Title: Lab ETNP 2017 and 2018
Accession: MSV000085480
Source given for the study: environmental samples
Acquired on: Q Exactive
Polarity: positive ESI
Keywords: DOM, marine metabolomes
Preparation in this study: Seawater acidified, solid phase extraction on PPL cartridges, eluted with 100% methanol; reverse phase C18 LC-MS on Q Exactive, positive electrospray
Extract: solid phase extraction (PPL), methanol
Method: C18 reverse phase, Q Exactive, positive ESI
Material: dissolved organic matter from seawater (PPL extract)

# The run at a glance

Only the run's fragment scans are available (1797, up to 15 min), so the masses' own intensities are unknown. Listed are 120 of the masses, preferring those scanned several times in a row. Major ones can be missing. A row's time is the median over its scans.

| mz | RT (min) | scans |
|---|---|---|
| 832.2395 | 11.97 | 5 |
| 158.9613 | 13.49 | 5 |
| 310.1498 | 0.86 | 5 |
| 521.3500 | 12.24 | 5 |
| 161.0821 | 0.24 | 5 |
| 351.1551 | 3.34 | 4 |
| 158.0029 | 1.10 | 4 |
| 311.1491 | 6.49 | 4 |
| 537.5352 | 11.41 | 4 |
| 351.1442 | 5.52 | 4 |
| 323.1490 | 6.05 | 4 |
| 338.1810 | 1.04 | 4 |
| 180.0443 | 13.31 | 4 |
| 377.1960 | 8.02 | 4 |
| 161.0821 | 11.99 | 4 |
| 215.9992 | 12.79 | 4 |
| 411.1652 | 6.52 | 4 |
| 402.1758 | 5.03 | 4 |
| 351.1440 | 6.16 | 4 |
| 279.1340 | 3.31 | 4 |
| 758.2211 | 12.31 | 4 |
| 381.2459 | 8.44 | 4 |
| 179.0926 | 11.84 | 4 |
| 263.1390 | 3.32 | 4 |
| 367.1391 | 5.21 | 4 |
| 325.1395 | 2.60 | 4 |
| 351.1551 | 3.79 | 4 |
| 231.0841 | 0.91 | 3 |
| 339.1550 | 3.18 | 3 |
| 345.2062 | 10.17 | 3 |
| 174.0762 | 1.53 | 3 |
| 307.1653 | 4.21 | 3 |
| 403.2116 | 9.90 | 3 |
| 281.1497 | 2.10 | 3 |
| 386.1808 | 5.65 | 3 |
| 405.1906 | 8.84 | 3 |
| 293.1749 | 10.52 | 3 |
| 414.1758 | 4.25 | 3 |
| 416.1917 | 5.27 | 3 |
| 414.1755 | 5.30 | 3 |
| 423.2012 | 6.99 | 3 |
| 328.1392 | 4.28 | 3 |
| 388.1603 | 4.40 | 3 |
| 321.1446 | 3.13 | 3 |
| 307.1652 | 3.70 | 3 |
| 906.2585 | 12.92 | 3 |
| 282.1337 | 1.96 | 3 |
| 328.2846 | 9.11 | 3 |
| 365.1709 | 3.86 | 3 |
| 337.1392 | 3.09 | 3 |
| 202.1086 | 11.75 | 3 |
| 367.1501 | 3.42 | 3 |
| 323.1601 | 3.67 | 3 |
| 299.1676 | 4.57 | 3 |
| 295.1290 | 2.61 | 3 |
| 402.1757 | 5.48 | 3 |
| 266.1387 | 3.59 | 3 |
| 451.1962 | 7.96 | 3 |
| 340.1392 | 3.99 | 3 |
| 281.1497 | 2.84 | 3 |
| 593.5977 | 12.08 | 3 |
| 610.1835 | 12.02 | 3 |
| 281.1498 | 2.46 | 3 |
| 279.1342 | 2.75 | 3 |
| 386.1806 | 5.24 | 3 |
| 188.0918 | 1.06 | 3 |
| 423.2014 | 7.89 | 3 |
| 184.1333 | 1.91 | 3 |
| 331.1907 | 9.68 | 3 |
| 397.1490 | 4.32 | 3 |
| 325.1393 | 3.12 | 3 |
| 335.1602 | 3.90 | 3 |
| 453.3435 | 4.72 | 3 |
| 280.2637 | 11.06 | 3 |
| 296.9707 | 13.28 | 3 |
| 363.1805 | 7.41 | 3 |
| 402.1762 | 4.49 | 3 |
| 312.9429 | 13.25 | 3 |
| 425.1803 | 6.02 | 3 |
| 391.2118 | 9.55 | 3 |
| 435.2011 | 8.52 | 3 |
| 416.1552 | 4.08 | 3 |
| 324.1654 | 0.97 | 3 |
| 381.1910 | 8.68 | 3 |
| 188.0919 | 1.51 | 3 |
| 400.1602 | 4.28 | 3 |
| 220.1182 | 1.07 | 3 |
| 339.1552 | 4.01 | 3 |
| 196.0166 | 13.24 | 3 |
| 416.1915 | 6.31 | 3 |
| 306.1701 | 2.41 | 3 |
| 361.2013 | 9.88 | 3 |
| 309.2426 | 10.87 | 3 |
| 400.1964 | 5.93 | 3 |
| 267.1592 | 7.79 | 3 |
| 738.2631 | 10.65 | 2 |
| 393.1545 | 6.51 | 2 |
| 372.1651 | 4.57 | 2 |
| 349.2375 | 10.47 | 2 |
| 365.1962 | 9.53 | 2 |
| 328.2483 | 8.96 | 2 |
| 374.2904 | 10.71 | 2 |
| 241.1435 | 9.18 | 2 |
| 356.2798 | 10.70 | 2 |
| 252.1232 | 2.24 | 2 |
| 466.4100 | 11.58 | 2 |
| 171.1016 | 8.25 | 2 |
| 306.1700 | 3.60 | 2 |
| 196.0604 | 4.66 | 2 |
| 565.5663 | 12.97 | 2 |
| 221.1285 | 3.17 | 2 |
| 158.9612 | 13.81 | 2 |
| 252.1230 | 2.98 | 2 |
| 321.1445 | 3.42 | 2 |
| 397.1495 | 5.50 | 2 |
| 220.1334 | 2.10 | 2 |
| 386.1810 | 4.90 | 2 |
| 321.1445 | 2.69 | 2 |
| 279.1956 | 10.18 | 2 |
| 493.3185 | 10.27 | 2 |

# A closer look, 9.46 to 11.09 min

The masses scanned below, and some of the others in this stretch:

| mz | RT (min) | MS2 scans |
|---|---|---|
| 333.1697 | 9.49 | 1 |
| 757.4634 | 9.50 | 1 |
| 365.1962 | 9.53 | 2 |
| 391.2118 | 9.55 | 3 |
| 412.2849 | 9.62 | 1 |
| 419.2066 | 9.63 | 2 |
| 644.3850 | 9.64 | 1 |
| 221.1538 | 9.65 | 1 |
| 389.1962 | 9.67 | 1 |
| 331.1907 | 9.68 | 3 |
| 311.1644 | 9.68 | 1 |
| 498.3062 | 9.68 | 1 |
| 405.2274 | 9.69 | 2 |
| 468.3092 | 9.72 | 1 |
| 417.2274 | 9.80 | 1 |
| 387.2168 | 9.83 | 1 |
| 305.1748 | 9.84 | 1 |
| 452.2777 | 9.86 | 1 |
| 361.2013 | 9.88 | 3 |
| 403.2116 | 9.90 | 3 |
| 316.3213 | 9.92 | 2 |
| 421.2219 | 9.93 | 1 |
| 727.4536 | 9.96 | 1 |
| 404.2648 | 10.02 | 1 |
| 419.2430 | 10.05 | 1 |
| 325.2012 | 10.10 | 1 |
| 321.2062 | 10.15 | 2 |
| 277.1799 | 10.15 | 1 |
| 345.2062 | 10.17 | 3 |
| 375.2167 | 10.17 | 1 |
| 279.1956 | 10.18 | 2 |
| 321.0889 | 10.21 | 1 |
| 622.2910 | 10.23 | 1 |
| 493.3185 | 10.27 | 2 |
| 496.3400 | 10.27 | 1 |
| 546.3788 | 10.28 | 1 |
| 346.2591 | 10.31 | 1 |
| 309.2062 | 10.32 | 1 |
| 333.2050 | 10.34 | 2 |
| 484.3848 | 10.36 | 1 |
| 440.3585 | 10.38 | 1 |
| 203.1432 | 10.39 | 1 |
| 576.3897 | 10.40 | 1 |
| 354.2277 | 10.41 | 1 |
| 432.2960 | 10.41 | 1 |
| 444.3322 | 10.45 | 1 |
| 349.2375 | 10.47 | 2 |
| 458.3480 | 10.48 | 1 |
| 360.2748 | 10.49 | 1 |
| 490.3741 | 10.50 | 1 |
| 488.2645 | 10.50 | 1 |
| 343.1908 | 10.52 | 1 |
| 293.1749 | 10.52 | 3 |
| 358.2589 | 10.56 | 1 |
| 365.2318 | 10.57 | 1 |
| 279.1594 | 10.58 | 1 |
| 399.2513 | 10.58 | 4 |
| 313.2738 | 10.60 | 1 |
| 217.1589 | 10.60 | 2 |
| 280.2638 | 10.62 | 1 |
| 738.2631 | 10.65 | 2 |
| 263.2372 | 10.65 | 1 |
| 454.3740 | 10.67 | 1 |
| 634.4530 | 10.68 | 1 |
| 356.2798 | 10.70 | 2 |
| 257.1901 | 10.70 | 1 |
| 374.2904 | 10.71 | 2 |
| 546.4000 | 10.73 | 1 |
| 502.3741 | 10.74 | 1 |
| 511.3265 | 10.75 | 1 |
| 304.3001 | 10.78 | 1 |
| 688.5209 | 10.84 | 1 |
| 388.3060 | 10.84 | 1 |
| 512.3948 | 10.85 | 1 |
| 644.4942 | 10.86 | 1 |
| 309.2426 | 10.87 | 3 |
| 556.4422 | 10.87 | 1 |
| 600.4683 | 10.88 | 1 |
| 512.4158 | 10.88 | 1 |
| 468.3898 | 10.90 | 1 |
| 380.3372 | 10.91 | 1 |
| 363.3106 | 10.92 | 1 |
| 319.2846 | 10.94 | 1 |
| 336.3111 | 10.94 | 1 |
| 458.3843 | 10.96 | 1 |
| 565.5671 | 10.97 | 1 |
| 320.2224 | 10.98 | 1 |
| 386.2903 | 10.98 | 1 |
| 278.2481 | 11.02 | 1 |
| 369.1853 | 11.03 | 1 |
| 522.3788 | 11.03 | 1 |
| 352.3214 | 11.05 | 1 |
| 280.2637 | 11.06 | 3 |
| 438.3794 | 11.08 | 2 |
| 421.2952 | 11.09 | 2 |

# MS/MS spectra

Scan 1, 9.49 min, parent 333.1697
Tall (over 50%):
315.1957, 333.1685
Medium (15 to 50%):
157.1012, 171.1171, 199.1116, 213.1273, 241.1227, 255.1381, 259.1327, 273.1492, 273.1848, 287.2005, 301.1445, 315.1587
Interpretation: Ion formula C19H25O5+; adduct and structure open.
Assigned peaks: 333.1685 C19H25O5+ (precursor) | 315.1587 C19H23O4+ (H2O lost) | 301.1445 C18H21O4+ (CH4O lost) | 273.1492 C17H21O3+ (C2H4O2 lost) | 259.1327 C16H19O3+ (C3H6O2 lost) | 255.1381 C17H19O2+ (C2H6O3 lost) | 241.1227 C16H17O2+ (C3H8O3 lost) | 213.1273 C15H17O+ | 199.1116 C14H15O+ | 171.1171 C13H15+ | 157.1012 C12H13+

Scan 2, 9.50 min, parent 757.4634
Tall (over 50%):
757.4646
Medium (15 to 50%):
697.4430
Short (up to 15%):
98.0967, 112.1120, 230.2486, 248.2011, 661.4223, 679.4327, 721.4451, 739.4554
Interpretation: Likely formula C42H64N2O10 ([M+H]+, ion C42H65N2O10+).
Possible structures for C42H64N2O10 [M+H]+ (probability): CNCCNCC1(O)C2OC(=O)C=C2C2C(CC3(O)C2(C)CCC2C3(O)CC3CC(C(C)C4CCCC4)CCC4C(O)CCC2(C=O)C34OC(C)=O)C1O (in silico): 0.05 | CNCCNCC1(O)C2OC(=O)C=C2C2C(CC3(OC(C)=O)C2(C)CCC2C3(O)CC3CC(C(C)C4CCCC4)CCC4C(O)CCC2(C=O)C34O)C1O (in silico): 0.03 | CNCCNCC1(O)C2OC(=O)C=C2C2C(CC3(O)C2(C)CCC2C3(O)CC3CC(C(C)C4CCCC4)CCC4C(OC(C)=O)CCC2(C=O)C34O)C1O (in silico): 0.03 | none of these: 0.89
Assigned peaks: 757.4646 C42H65N2O10+ (precursor) | 739.4554 C42H63N2O9+ (H2O lost) | 721.4451 C42H61N2O8+ (2 H2O lost) | 697.4430 C40H61N2O8+ (C2H4O2 lost) | 679.4327 C40H59N2O7+ (C2H6O3 lost) | 661.4223 C40H57N2O6+ | 248.2011 C16H26NO+ | 230.2486 C14H32NO+ | 112.1120 C7H14N+ | 98.0967 C6H12N+

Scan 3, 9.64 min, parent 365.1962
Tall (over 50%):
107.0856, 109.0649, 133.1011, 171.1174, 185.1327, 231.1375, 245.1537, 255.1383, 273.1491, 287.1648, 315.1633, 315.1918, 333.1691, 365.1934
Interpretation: Likely formula C20H28O6 ([M+H]+, ion C20H29O6+).
Assigned peaks: 365.1934 C20H29O6+ (precursor) | 333.1691 C19H25O5+ (CH4O lost) | 287.1648 C18H23O3+ (C2H6O3 lost) | 273.1491 C17H21O3+ (C3H8O3 lost) | 255.1383 C17H19O2+ | 245.1537 C16H21O2+ | 231.1375 C15H19O2+ | 185.1327 C14H17+ | 171.1174 C13H15+ | 133.1011 C10H13+ | 109.0649 C7H9O+ | 107.0856 C8H11+

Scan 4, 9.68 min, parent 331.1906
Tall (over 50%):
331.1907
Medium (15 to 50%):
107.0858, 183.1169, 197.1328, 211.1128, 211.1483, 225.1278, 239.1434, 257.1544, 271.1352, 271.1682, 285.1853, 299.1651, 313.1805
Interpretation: Ion formula C20H27O4+; adduct and structure open.
Assigned peaks: 331.1907 C20H27O4+ (precursor) | 313.1805 C20H25O3+ (H2O lost) | 299.1651 C19H23O3+ (CH4O lost) | 285.1853 C19H25O2+ (CH2O2 lost) | 271.1682 C18H23O2+ (C2H4O2 lost) | 257.1544 C17H21O2+ (C3H6O2 lost) | 239.1434 C17H19O+ (C3H8O3 lost) | 225.1278 C16H17O+ | 211.1483 C16H19+ | 211.1128 C15H15O+ | 197.1328 C15H17+ | 183.1169 C14H15+ | 107.0858 C8H11+

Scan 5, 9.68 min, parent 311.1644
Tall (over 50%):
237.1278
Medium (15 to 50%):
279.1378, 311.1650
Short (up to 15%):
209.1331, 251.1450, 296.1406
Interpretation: Ion formula C20H23O3+; adduct and structure open.
Assigned peaks: 311.1650 C20H23O3+ (precursor) | 279.1378 C19H19O2+ (CH4O lost) | 237.1278 C17H17O+ (C3H6O2 lost) | 209.1331 C16H17+

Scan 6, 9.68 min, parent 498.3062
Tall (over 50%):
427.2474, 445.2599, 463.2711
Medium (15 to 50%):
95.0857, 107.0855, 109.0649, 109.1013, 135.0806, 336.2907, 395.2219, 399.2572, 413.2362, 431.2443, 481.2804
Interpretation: Ion formula C26H44NO8+; adduct and structure open.
Assigned peaks: 481.2804 C26H41O8+ (NH3 lost) | 463.2711 C26H39O7+ (H2O + NH3 lost) | 445.2599 C26H37O6+ (2 H2O + NH3 lost) | 431.2443 C25H35O6+ | 427.2474 C26H35O5+ | 395.2219 C25H31O4+ | 336.2907 C21H38NO2+ | 135.0806 C9H11O+ | 109.1013 C8H13+ | 109.0649 C7H9O+ | 107.0855 C8H11+ | 95.0857 C7H11+

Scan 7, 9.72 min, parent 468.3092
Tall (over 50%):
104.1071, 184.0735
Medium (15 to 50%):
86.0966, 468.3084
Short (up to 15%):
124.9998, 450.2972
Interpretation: Lipid: LPC 14:0 (C22H46NO7P, [M+H]+). Branching and the place of the chain on the backbone are not determined.
Assigned peaks: 468.3084 C22H47NO7P+ (precursor) | 450.2972 C22H45NO6P+ (H2O lost) | 184.0735 C5H15NO4P+ | 124.9998 C2H6O4P+ | 104.1071 C5H14NO+ | 86.0966 C5H12N+

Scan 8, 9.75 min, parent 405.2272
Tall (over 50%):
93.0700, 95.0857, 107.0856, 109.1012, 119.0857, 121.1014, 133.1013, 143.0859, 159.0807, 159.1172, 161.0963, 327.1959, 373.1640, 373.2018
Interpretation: Ion formula C23H33O6+; adduct and structure open.
Assigned peaks: 373.2018 C22H29O5+ (CH4O lost) | 327.1959 C21H27O3+ (C2H6O3 lost) | 161.0963 C11H13O+ | 159.1172 C12H15+ | 159.0807 C11H11O+ | 143.0859 C11H11+ | 133.1013 C10H13+ | 121.1014 C9H13+ | 119.0857 C9H11+ | 109.1012 C8H13+ | 107.0856 C8H11+ | 95.0857 C7H11+ | 93.0700 C7H9+

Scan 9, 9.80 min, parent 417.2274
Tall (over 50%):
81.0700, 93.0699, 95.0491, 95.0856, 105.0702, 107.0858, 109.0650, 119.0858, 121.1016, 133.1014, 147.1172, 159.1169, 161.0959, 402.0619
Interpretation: Ion formula C24H33O6+; adduct and structure open.
Assigned peaks: 161.0959 C11H13O+ | 159.1169 C12H15+ | 147.1172 C11H15+ | 133.1014 C10H13+ | 121.1016 C9H13+ | 119.0858 C9H11+ | 109.0650 C7H9O+ | 107.0858 C8H11+ | 105.0702 C8H9+ | 95.0856 C7H11+ | 95.0491 C6H7O+ | 93.0699 C7H9+ | 81.0700 C6H9+

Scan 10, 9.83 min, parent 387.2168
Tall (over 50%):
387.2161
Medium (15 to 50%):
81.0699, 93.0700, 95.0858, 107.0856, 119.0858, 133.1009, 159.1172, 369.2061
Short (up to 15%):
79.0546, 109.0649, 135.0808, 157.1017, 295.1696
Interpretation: Ion formula C23H31O5+; adduct and structure open.
Assigned peaks: 387.2161 C23H31O5+ (precursor) | 369.2061 C23H29O4+ (H2O lost) | 295.1696 C20H23O2+ (C3H8O3 lost) | 159.1172 C12H15+ | 157.1017 C12H13+ | 135.0808 C9H11O+ | 133.1009 C10H13+ | 119.0858 C9H11+ | 109.0649 C7H9O+ | 107.0856 C8H11+ | 95.0858 C7H11+ | 93.0700 C7H9+ | 81.0699 C6H9+ | 79.0546 C6H7+

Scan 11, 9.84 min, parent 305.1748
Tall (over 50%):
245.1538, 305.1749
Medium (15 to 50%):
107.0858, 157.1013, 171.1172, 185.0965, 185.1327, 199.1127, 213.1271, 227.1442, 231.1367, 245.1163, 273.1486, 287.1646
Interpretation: Ion formula C18H25O4+; adduct and structure open.
Assigned peaks: 305.1749 C18H25O4+ (precursor) | 287.1646 C18H23O3+ (H2O lost) | 273.1486 C17H21O3+ (CH4O lost) | 245.1538 C16H21O2+ (C2H4O2 lost) | 245.1163 C15H17O3+ (C3H8O lost) | 227.1442 C16H19O+ (C2H6O3 lost) | 213.1271 C15H17O+ (C3H8O3 lost) | 199.1127 C14H15O+ | 185.1327 C14H17+ | 185.0965 C13H13O+ | 171.1172 C13H15+ | 157.1013 C12H13+ | 107.0858 C8H11+

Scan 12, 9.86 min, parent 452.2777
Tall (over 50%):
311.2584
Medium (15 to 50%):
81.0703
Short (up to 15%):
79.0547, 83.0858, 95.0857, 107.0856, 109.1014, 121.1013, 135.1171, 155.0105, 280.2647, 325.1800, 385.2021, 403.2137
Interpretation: lysophosphatidylethanolamine; LPE 16:1; C21H42NO7P; [M+H]+. The chain is known only by its carbons and double bonds.
Assigned peaks: 311.2584 C19H35O3+ | 280.2647 C18H34NO+ | 155.0105 C3H8O5P+ | 135.1171 C10H15+ | 121.1013 C9H13+ | 109.1014 C8H13+ | 107.0856 C8H11+ | 95.0857 C7H11+ | 83.0858 C6H11+ | 81.0703 C6H9+ | 79.0547 C6H7+

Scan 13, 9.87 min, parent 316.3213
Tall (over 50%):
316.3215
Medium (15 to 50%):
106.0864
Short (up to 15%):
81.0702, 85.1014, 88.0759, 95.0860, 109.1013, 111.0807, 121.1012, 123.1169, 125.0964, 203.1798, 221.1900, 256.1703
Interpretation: Ion formula C19H42NO2+; adduct and structure open.
Assigned peaks: 316.3215 C19H42NO2+ (precursor) | 125.0964 C8H13O+ | 123.1169 C9H15+ | 121.1012 C9H13+ | 111.0807 C7H11O+ | 109.1013 C8H13+ | 95.0860 C7H11+ | 85.1014 C6H13+ | 81.0702 C6H9+

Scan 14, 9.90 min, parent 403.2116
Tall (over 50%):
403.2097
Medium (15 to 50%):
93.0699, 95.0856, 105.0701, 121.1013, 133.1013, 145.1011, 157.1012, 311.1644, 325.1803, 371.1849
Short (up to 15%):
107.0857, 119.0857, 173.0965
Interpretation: Ion formula C23H31O6+; adduct and structure open.
Assigned peaks: 403.2097 C23H31O6+ (precursor) | 371.1849 C22H27O5+ (CH4O lost) | 325.1803 C21H25O3+ (C2H6O3 lost) | 311.1644 C20H23O3+ (C3H8O3 lost) | 173.0965 C12H13O+ | 157.1012 C12H13+ | 145.1011 C11H13+ | 133.1013 C10H13+ | 121.1013 C9H13+ | 119.0857 C9H11+ | 107.0857 C8H11+ | 105.0701 C8H9+ | 95.0856 C7H11+ | 93.0699 C7H9+

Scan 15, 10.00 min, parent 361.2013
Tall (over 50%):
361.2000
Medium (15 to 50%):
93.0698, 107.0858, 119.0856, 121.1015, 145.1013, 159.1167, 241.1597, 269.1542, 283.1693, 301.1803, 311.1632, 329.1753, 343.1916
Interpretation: Ion formula probably C21H29O5+.
Assigned peaks: 361.2000 C21H29O5+ (precursor) | 343.1916 C21H27O4+ (H2O lost) | 329.1753 C20H25O4+ (CH4O lost) | 311.1632 C20H23O3+ | 301.1803 C19H25O3+ (C2H4O2 lost) | 283.1693 C19H23O2+ (C2H6O3 lost) | 269.1542 C18H21O2+ (C3H8O3 lost) | 241.1597 C17H21O+ | 159.1167 C12H15+ | 145.1013 C11H13+ | 121.1015 C9H13+ | 119.0856 C9H11+ | 107.0858 C8H11+ | 93.0698 C7H9+

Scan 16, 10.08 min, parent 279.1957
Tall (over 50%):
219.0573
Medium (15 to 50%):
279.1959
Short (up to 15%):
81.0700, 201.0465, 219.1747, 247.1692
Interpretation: Ion formula probably C17H27O3+.

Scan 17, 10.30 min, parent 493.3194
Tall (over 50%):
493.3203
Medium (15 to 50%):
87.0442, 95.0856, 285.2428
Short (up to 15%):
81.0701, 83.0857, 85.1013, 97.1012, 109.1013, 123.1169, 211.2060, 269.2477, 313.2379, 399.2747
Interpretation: Candidate ion formulas, none certain: C25H49O7S+, score 0.78. Top candidate: [M+H]+ of C25H48O7S. If C25H49O7S+: assigned product ions: 399.2747 C22H39O6+, 313.2379 C18H33O4+, 285.2428 C17H33O3+, 269.2477 C17H33O2+, 211.2060 C14H27O+, 123.1169 C9H15+, 109.1013 C8H13+, 97.1012 C7H13+, 95.0856 C7H11+, 87.0442 C4H7O2+, 85.1013 C6H13+, 83.0857 C6H11+, 81.0701 C6H9+.

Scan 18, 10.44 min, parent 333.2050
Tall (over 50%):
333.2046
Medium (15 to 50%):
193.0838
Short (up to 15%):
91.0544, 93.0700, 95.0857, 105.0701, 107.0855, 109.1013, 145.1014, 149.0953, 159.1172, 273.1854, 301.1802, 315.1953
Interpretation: Ion formula C20H29O4+; adduct and structure open. This scan alone may not settle the call.
Assigned peaks: 333.2046 C20H29O4+ (precursor) | 315.1953 C20H27O3+ (H2O lost) | 301.1802 C19H25O3+ (CH4O lost) | 273.1854 C18H25O2+ (C2H4O2 lost) | 159.1172 C12H15+ | 149.0953 C10H13O+ | 145.1014 C11H13+ | 109.1013 C8H13+ | 107.0855 C8H11+ | 105.0701 C8H9+ | 95.0857 C7H11+ | 93.0700 C7H9+ | 91.0544 C7H7+

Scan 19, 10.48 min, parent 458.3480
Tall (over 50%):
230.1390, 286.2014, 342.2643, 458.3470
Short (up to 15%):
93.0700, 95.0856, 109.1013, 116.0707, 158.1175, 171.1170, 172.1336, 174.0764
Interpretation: Ion formula probably C25H48NO6+. This scan alone may not settle the call.
Assigned peaks: 458.3470 C25H48NO6+ (precursor) | 342.2643 C19H36NO4+ | 286.2014 C15H28NO4+ | 230.1390 C11H20NO4+ | 174.0764 C7H12NO4+ | 172.1336 C9H18NO2+ | 171.1170 C13H15+ | 158.1175 C8H16NO2+ | 109.1013 C8H13+ | 95.0856 C7H11+ | 93.0700 C7H9+

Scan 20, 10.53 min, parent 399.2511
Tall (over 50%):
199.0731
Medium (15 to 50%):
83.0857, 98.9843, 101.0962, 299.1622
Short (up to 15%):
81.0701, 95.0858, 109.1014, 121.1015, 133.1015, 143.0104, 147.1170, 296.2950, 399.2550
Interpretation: Likely Tri(butoxyethyl)phosphate, CCCCOCCOP(=O)(OCCOCCCC)OCCOCCCC (C18H39O7P, [M+H]+). Class: Organic phosphoric acids and derivatives.
Possible structures for C18H39O7P [M+H]+ (probability): Tri(butoxyethyl)phosphate, CCCCOCCOP(=O)(OCCOCCCC)OCCOCCCC: 0.87 | none of these: 0.13
Assigned peaks: 399.2550 C18H40O7P+ (precursor) | 299.1622 C12H28O6P+ (*OP(=O)(OCCOCCCC)OCCOCCCC) | 199.0731 C6H16O5P+ | 147.1170 C11H15+ | 143.0104 C2H8O5P+ | 133.1015 C10H13+ | 121.1015 C9H13+ | 109.1014 C8H13+ | 101.0962 C6H13O+ (*CCOCCCC) | 98.9843 H4O4P+ | 95.0858 C7H11+ | 83.0857 C6H11+ | 81.0701 C6H9+

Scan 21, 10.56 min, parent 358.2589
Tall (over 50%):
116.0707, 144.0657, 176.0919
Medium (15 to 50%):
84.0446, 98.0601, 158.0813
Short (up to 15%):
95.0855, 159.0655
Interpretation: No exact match. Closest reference: aminoadipic-acid-C12:0, CCCCCCCCCCCC(=O)NC(CCCC(=O)O)C(=O)O ([M+H]+ 344.2431), shifted by +14.0157 (+CH2). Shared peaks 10, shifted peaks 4. Ion C19H36NO5+, neutral C19H35NO5. Reads as one more CH2 (methylated form or homolog).
Assigned peaks: 176.0919 C7H14NO4+ | 159.0655 C7H11O4+ | 158.0813 C7H12NO3+ | 144.0657 C6H10NO3+ | 116.0707 C5H10NO2+ | 98.0601 C5H8NO+ | 95.0855 C7H11+ | 84.0446 C4H6NO+

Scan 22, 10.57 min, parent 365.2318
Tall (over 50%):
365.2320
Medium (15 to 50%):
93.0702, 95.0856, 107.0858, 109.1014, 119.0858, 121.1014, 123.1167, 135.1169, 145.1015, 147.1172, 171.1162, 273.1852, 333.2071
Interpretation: Ion formula C21H33O5+; adduct and structure open.
Assigned peaks: 365.2320 C21H33O5+ (precursor) | 333.2071 C20H29O4+ (CH4O lost) | 273.1852 C18H25O2+ (C3H8O3 lost) | 171.1162 C13H15+ | 147.1172 C11H15+ | 145.1015 C11H13+ | 135.1169 C10H15+ | 123.1167 C9H15+ | 121.1014 C9H13+ | 119.0858 C9H11+ | 109.1014 C8H13+ | 107.0858 C8H11+ | 95.0856 C7H11+ | 93.0702 C7H9+

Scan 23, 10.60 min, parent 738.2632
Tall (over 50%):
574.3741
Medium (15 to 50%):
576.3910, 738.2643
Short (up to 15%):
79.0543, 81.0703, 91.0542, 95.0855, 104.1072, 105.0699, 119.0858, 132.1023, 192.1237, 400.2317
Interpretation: Low-mass fragments fit 132.1023 C6H14NO2+, 105.0699 C8H9+, 104.1072 C5H14NO+, 95.0855 C7H11+, 81.0703 C6H9+, 79.0543 C6H7+.

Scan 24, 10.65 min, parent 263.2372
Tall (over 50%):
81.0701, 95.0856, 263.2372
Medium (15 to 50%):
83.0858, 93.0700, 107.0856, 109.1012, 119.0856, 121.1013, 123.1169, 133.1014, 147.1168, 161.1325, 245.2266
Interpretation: Ion formula C18H31O+; adduct and structure open.
Assigned peaks: 263.2372 C18H31O+ (precursor) | 245.2266 C18H29+ (H2O lost) | 161.1325 C12H17+ | 147.1168 C11H15+ | 133.1014 C10H13+ | 123.1169 C9H15+ | 121.1013 C9H13+ | 119.0856 C9H11+ | 109.1012 C8H13+ | 107.0856 C8H11+ | 95.0856 C7H11+ | 93.0700 C7H9+ | 83.0858 C6H11+ | 81.0701 C6H9+

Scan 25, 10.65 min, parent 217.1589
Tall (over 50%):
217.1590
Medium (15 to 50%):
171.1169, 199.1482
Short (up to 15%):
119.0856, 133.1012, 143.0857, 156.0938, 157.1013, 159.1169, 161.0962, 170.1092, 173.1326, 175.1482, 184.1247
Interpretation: Ion formula C15H21O+; adduct and structure open.
Assigned peaks: 217.1590 C15H21O+ (precursor) | 199.1482 C15H19+ (H2O lost) | 184.1247 C14H16+• | 175.1482 C13H19+ (C2H2O lost) | 173.1326 C13H17+ (C2H4O lost) | 171.1169 C13H15+ (C2H6O lost) | 170.1092 C13H14+• | 161.0962 C11H13O+ (C4H8 lost) | 159.1169 C12H15+ (C3H6O lost) | 157.1013 C12H13+ (C3H8O lost) | 143.0857 C11H11+ (C4H10O lost) | 133.1012 C10H13+ (C5H8O lost) | 119.0856 C9H11+ (C6H10O lost)

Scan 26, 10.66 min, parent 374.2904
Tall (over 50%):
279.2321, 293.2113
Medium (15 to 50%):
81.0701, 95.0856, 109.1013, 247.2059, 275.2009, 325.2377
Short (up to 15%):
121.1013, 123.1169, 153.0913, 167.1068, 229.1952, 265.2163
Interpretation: Likely formula C20H36O5 ([M+NH4]+, ion C20H40NO5+).
Assigned peaks: 325.2377 C19H33O4+ | 293.2113 C18H29O3+ | 279.2321 C18H31O2+ | 275.2009 C18H27O2+ | 265.2163 C17H29O2+ | 247.2059 C17H27O+ | 229.1952 C17H25+ | 167.1068 C10H15O2+ | 153.0913 C9H13O2+ | 123.1169 C9H15+ | 121.1013 C9H13+ | 109.1013 C8H13+ | 95.0856 C7H11+ | 81.0701 C6H9+

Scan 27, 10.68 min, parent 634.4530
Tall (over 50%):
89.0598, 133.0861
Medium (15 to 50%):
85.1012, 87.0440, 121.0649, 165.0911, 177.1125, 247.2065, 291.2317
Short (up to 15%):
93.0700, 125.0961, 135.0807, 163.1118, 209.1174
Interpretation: Level 3: C33H60O10 | [M+NH4]+ | Nonoxynol-9 or isomer | CCCCCCCCCc1ccc(OCCOCCOCCOCCOCCOCCOCCOCCOCCO)cc1. Compound class: Phenol ethers.
Assigned peaks: 291.2317 C19H31O2+ | 247.2065 C17H27O+ | 209.1174 C12H17O3+ | 177.1125 C8H17O4+ | 165.0911 C10H13O2+ | 163.1118 C11H15O+ | 135.0807 C9H11O+ | 133.0861 C6H13O3+ | 121.0649 C8H9O+ | 93.0700 C7H9+ | 89.0598 C4H9O2+ | 87.0440 C4H7O2+ | 85.1012 C6H13+

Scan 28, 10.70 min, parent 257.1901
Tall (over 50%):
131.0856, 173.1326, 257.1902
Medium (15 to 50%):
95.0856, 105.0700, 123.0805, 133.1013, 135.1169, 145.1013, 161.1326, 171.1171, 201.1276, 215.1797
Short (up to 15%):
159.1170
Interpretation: Ion formula C18H25O+; adduct and structure open.
Assigned peaks: 257.1902 C18H25O+ (precursor) | 215.1797 C16H23+ (C2H2O lost) | 201.1276 C14H17O+ (C4H8 lost) | 173.1326 C13H17+ (C5H8O lost) | 171.1171 C13H15+ (C5H10O lost) | 161.1326 C12H17+ (C6H8O lost) | 159.1170 C12H15+ (C6H10O lost) | 145.1013 C11H13+ | 135.1169 C10H15+ | 133.1013 C10H13+ | 131.0856 C10H11+ | 123.0805 C8H11O+ | 105.0700 C8H9+ | 95.0856 C7H11+

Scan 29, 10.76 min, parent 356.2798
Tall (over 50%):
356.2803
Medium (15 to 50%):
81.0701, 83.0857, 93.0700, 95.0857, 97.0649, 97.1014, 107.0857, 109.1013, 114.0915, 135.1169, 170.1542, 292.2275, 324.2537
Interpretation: Ion formula C20H38NO4+; adduct and structure open.
Assigned peaks: 356.2803 C20H38NO4+ (precursor) | 324.2537 C19H34NO3+ (CH4O lost) | 292.2275 C18H30NO2+ | 170.1542 C10H20NO+ | 135.1169 C10H15+ | 114.0915 C6H12NO+ | 109.1013 C8H13+ | 107.0857 C8H11+ | 97.1014 C7H13+ | 97.0649 C6H9O+ | 95.0857 C7H11+ | 93.0700 C7H9+ | 83.0857 C6H11+ | 81.0701 C6H9+

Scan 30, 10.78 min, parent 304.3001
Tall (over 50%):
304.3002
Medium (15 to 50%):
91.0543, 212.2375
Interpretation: Ion formula C21H38N+; adduct and structure open. Class: Benzene and substituted derivatives.
Assigned peaks: 304.3002 C21H38N+ (precursor) | 212.2375 C14H30N+ (C7H8 lost) | 91.0543 C7H7+

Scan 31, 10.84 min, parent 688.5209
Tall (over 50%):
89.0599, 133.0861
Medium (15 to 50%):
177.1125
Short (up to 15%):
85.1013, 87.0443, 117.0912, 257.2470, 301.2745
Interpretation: Likely formula C34H70O12 ([M+NH4]+, ion C34H74NO12+). Class: Organooxygen compounds.
Possible structures for C34H70O12 [M+NH4]+ (probability): CCCCCCCCCCCCOCCOCCOCCOCCOCCOCCOCCOCCOCCOCCOCCO: 0.46 | CCCCCCCCCCOCC(C)OCC(C)OCCOCCOCCOCCOCCOCCOCCOCCOCCO (in silico): 0.06 | none of these: 0.48
Assigned peaks: 301.2745 C18H37O3+ | 257.2470 C16H33O2+ | 177.1125 C8H17O4+ | 133.0861 C6H13O3+ | 117.0912 C6H13O2+ | 89.0599 C4H9O2+ | 87.0443 C4H7O2+ | 85.1013 C6H13+

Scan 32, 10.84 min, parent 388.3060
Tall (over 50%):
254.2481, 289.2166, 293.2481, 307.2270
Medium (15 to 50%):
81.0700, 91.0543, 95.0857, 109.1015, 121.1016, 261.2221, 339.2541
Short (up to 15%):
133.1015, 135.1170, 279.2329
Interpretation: Ion formula C21H42NO5+; adduct and structure open.
Assigned peaks: 339.2541 C20H35O4+ | 307.2270 C19H31O3+ | 293.2481 C19H33O2+ | 289.2166 C19H29O2+ | 279.2329 C18H31O2+ | 261.2221 C18H29O+ | 254.2481 C16H32NO+ | 135.1170 C10H15+ | 133.1015 C10H13+ | 121.1016 C9H13+ | 109.1015 C8H13+ | 95.0857 C7H11+ | 91.0543 C7H7+ | 81.0700 C6H9+

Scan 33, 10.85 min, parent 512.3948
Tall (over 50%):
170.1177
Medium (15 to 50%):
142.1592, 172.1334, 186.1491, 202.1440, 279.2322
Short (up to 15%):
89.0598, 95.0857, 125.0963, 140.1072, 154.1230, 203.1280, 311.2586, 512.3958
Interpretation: Ion formula C29H54NO6+; adduct and structure open.
Assigned peaks: 512.3958 C29H54NO6+ (precursor) | 311.2586 C19H35O3+ | 279.2322 C18H31O2+ | 203.1280 C10H19O4+ | 202.1440 C10H20NO3+ | 186.1491 C10H20NO2+ | 172.1334 C9H18NO2+ | 170.1177 C9H16NO2+ | 154.1230 C9H16NO+ | 142.1592 C9H20N+ | 140.1072 C8H14NO+ | 125.0963 C8H13O+ | 95.0857 C7H11+

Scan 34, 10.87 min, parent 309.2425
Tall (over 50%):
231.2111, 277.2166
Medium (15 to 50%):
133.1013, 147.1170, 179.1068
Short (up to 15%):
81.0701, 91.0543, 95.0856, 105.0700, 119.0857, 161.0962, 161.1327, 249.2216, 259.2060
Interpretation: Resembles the [M+H]+ spectrum of Methyl jasmonate (CCC=CCC1C(=O)CCC1CC(=O)OC, m/z 225.1485); the precursor differs by +C6H12. (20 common, 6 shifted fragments) That gives C19H32O3 ([M+H]+). The scaffold is a hypothesis.
Assigned peaks: 277.2166 C18H29O2+ (CH4O lost) | 259.2060 C18H27O+ | 249.2216 C17H29O+ (C2H4O2 lost) | 231.2111 C17H27+ (C2H6O3 lost) | 161.1327 C12H17+ | 147.1170 C11H15+ | 133.1013 C10H13+ | 119.0857 C9H11+ | 105.0700 C8H9+ | 95.0856 C7H11+ | 91.0543 C7H7+ | 81.0701 C6H9+

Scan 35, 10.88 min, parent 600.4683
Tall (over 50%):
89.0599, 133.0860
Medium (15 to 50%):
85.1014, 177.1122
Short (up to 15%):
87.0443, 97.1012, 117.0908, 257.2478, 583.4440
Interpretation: Likely formula C30H62O10 ([M+NH4]+, ion C30H66NO10+). Class: Organooxygen compounds.
Possible structures for C30H62O10 [M+NH4]+ (probability): CCCCCCCCCCOCC(C)OCC(C)OCCOCCOCCOCCOCCOCCOCCO: 0.51 | Polidocanol, CCCCCCCCCCCCOCCOCCOCCOCCOCCOCCOCCOCCOCCO: 0.03 | none of these: 0.46
Assigned peaks: 583.4440 C30H63O10+ (NH3 lost) | 257.2478 C16H33O2+ | 177.1122 C8H17O4+ | 133.0860 C6H13O3+ | 117.0908 C6H13O2+ | 97.1012 C7H13+ | 89.0599 C4H9O2+ | 87.0443 C4H7O2+ | 85.1014 C6H13+

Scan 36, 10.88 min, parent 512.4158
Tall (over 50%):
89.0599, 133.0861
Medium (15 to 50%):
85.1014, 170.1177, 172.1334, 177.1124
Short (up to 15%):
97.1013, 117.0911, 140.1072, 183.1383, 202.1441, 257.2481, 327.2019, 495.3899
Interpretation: Ion formula C26H58NO8+; adduct and structure open. Class: Organooxygen compounds.
Assigned peaks: 495.3899 C26H55O8+ (NH3 lost) | 327.2019 C14H31O8+ | 257.2481 C16H33O2+ | 202.1441 C10H20NO3+ | 183.1383 C11H19O2+ | 177.1124 C8H17O4+ | 172.1334 C9H18NO2+ | 170.1177 C9H16NO2+ | 133.0861 C6H13O3+ | 117.0911 C6H13O2+ | 97.1013 C7H13+ | 89.0599 C4H9O2+ | 85.1014 C6H13+

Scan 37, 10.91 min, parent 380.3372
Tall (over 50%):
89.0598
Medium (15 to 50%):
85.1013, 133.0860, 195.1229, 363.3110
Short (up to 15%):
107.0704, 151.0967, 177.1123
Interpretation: Likely 3,6,9,12-Tetraoxatetracosan-1-ol, CCCCCCCCCCCCOCCOCCOCCOCCO or a close isomer (C20H42O5, [M+NH4]+). Class: Organooxygen compounds.
Assigned peaks: 363.3110 C20H43O5+ (NH3 lost) | 195.1229 C8H19O5+ | 151.0967 C6H15O4+ | 107.0704 C4H11O3+ | 85.1013 C6H13+

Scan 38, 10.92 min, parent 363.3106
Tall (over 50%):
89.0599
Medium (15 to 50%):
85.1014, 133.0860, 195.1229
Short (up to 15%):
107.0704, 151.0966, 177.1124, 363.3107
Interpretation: Appears at about the same time as scan 37, and together they fit one molecule, C20H42O5, as [M+NH4]+ there and [M+H]+ here. The ion is then C20H43O5+.
Assigned peaks: 363.3107 C20H43O5+ (precursor) | 195.1229 C8H19O5+ | 151.0966 C6H15O4+ | 107.0704 C4H11O3+ | 85.1014 C6H13+

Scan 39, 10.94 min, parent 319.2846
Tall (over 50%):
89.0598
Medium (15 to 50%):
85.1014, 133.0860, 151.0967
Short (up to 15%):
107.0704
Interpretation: C18H38O4, [M+H]+: Triethylene Glycol Monododecyl Ether or an isomer (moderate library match). C(CO)OCCOCCOCCCCCCCCCCCC Chain, branch and double-bond positions are not determined.
Assigned peaks: 151.0967 C6H15O4+ | 107.0704 C4H11O3+ | 85.1014 C6H13+

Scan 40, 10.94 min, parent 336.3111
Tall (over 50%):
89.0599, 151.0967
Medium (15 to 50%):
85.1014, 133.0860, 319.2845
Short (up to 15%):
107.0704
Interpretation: Elutes with scan 39, and together they fit one molecule, C18H38O4, as [M+H]+ there and [M+NH4]+ here. Likely Triethylene Glycol Monododecyl Ether, CCCCCCCCCCCCOCCOCCOCCO or a close isomer (C18H38O4, [M+NH4]+). Class: Organooxygen compounds.
Assigned peaks: 319.2845 C18H39O4+ (NH3 lost) | 151.0967 C6H15O4+ | 107.0704 C4H11O3+ | 85.1014 C6H13+

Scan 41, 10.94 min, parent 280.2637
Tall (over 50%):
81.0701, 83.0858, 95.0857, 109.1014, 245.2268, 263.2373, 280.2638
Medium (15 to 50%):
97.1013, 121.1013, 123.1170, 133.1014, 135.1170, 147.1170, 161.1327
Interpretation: Ion formula C18H34NO+; adduct and structure open. Class: Fatty Acyls.
Assigned peaks: 280.2638 C18H34NO+ (precursor) | 263.2373 C18H31O+ (NH3 lost) | 245.2268 C18H29+ (H2O + NH3 lost) | 147.1170 C11H15+ | 135.1170 C10H15+ | 133.1014 C10H13+ | 123.1170 C9H15+ | 121.1013 C9H13+ | 109.1014 C8H13+ | 97.1013 C7H13+ | 95.0857 C7H11+ | 83.0858 C6H11+ | 81.0701 C6H9+

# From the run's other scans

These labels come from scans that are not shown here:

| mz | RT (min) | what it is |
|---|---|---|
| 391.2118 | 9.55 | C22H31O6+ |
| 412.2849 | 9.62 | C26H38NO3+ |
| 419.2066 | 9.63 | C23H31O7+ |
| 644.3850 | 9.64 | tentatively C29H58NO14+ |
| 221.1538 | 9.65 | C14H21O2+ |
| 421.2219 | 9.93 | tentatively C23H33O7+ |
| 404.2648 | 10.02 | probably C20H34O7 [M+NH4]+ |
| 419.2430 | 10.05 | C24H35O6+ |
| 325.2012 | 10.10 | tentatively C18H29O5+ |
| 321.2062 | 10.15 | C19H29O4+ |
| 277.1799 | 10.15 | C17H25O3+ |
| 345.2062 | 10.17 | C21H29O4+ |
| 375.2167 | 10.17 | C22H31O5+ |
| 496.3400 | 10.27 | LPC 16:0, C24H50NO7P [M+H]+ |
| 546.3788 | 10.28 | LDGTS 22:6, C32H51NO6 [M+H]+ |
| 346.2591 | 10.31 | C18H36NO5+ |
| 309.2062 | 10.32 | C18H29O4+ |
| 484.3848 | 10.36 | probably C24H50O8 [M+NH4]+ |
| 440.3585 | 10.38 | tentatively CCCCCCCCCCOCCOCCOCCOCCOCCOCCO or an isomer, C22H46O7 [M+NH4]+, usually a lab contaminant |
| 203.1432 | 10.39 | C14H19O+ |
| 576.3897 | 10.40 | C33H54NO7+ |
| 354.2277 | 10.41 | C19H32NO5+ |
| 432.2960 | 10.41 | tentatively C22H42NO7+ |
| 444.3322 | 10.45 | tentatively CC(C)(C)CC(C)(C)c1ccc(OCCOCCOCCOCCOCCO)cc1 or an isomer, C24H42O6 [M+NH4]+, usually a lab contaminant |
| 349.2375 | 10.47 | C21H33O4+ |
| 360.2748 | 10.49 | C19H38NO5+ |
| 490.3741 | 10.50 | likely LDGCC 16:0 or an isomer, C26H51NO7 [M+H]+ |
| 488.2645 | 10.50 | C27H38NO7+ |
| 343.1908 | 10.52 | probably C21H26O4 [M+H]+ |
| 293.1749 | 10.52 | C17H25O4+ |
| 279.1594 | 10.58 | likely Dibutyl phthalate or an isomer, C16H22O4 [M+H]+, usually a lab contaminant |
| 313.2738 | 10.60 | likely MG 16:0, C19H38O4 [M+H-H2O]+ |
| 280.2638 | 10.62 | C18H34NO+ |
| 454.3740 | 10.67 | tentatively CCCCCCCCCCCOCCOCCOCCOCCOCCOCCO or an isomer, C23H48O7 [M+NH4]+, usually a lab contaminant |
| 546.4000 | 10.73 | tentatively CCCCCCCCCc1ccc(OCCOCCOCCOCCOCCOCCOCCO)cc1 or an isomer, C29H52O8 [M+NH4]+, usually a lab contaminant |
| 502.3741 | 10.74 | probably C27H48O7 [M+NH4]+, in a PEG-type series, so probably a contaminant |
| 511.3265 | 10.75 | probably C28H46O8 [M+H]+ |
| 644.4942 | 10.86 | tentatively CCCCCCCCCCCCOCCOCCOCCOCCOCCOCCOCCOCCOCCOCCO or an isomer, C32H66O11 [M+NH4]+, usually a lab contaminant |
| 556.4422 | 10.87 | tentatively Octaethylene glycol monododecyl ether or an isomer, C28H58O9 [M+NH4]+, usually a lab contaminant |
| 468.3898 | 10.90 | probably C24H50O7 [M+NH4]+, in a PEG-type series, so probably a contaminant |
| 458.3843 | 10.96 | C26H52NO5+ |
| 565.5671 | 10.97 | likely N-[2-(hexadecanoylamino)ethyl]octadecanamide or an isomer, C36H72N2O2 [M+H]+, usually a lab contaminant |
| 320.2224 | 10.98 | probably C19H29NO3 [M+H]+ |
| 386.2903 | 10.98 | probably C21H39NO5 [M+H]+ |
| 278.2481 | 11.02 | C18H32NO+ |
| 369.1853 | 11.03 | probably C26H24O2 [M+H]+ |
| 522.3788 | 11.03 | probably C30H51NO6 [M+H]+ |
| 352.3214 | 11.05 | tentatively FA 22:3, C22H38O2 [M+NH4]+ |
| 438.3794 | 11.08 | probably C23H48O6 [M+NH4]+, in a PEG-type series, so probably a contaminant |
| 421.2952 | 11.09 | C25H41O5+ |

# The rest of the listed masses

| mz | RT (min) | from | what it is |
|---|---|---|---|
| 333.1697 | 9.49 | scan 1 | C19H25O5+ |
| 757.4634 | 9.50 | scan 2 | probably C42H64N2O10 [M+H]+ |
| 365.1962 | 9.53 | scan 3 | probably C20H28O6 [M+H]+ |
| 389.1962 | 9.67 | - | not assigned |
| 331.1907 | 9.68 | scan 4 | C20H27O4+ |
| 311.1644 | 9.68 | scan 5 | C20H23O3+ |
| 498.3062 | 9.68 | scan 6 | C26H44NO8+ |
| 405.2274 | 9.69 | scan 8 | C23H33O6+ |
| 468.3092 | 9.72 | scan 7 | LPC 14:0, C22H46NO7P [M+H]+ |
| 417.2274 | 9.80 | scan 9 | C24H33O6+ |
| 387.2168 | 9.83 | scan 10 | C23H31O5+ |
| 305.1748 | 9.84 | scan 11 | C18H25O4+ |
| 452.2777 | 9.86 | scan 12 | LPE 16:1, C21H42NO7P [M+H]+ |
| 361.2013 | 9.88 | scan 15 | tentatively C21H29O5+ |
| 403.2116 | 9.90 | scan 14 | C23H31O6+ |
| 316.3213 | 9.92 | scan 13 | C19H42NO2+ |
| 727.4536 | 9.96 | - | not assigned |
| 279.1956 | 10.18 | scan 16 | tentatively C17H27O3+ |
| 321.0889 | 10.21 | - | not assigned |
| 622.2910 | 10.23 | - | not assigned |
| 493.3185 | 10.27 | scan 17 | not assigned |
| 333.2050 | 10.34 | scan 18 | probably C20H29O4+ |
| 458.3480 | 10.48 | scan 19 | tentatively C25H48NO6+, in a PEG-type series, so probably a contaminant |
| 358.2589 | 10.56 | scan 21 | probably C19H35NO5 [M+H]+ |
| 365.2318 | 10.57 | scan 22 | C21H33O5+ |
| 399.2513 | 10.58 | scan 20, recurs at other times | likely Tri(butoxyethyl)phosphate, C18H39O7P [M+H]+, usually a lab contaminant (perhaps background, or a peak's tail) |
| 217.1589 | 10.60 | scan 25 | C15H21O+ |
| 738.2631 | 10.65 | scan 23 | not assigned |
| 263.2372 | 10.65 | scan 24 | C18H31O+ |
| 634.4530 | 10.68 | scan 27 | tentatively Nonoxynol-9 or an isomer, C33H60O10 [M+NH4]+, usually a lab contaminant |
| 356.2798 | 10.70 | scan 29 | C20H38NO4+ |
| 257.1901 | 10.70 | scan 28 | C18H25O+ |
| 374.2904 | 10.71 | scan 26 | probably C20H36O5 [M+NH4]+ |
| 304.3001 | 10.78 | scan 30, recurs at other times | C21H38N+ (perhaps background, or a peak's tail) |
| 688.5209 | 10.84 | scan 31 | probably C34H70O12 [M+NH4]+, in a PEG-type series, so probably a contaminant |
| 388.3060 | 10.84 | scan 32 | C21H42NO5+ |
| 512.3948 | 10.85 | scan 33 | C29H54NO6+ |
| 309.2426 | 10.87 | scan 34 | probably C19H32O3 [M+H]+ |
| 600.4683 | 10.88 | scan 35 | probably C30H62O10 [M+NH4]+, in a PEG-type series, so probably a contaminant |
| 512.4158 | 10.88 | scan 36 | C26H58NO8+, in a PEG-type series, so probably a contaminant |
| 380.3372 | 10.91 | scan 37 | likely 3,6,9,12-Tetraoxatetracosan-1-ol or an isomer, C20H42O5 [M+NH4]+, usually a lab contaminant |
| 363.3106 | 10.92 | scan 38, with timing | probably [M+H]+ of the molecule that gives 380.3372 (likely 3,6,9,12-Tetraoxatetracosan-1-ol or an isomer), usually a lab contaminant |
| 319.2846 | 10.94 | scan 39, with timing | probably [M+H]+ of the molecule that gives 336.3111 (likely Triethylene Glycol Monododecyl Ether or an isomer), usually a lab contaminant |
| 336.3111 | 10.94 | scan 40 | likely Triethylene Glycol Monododecyl Ether or an isomer, C18H38O4 [M+NH4]+, usually a lab contaminant |
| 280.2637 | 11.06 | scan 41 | C18H34NO+ |

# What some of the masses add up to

- At 10.91 min, 2 masses probably come from one molecule, likely 3,6,9,12-Tetraoxatetracosan-1-ol or an isomer (C20H42O5), usually a lab contaminant: 380.3372 [M+NH4]+ and 363.3106 [M+H]+.
- At 10.94 min, 2 masses probably come from one molecule, likely Triethylene Glycol Monododecyl Ether or an isomer (C18H38O4), usually a lab contaminant: 336.3111 [M+NH4]+ and 319.2846 [M+H]+.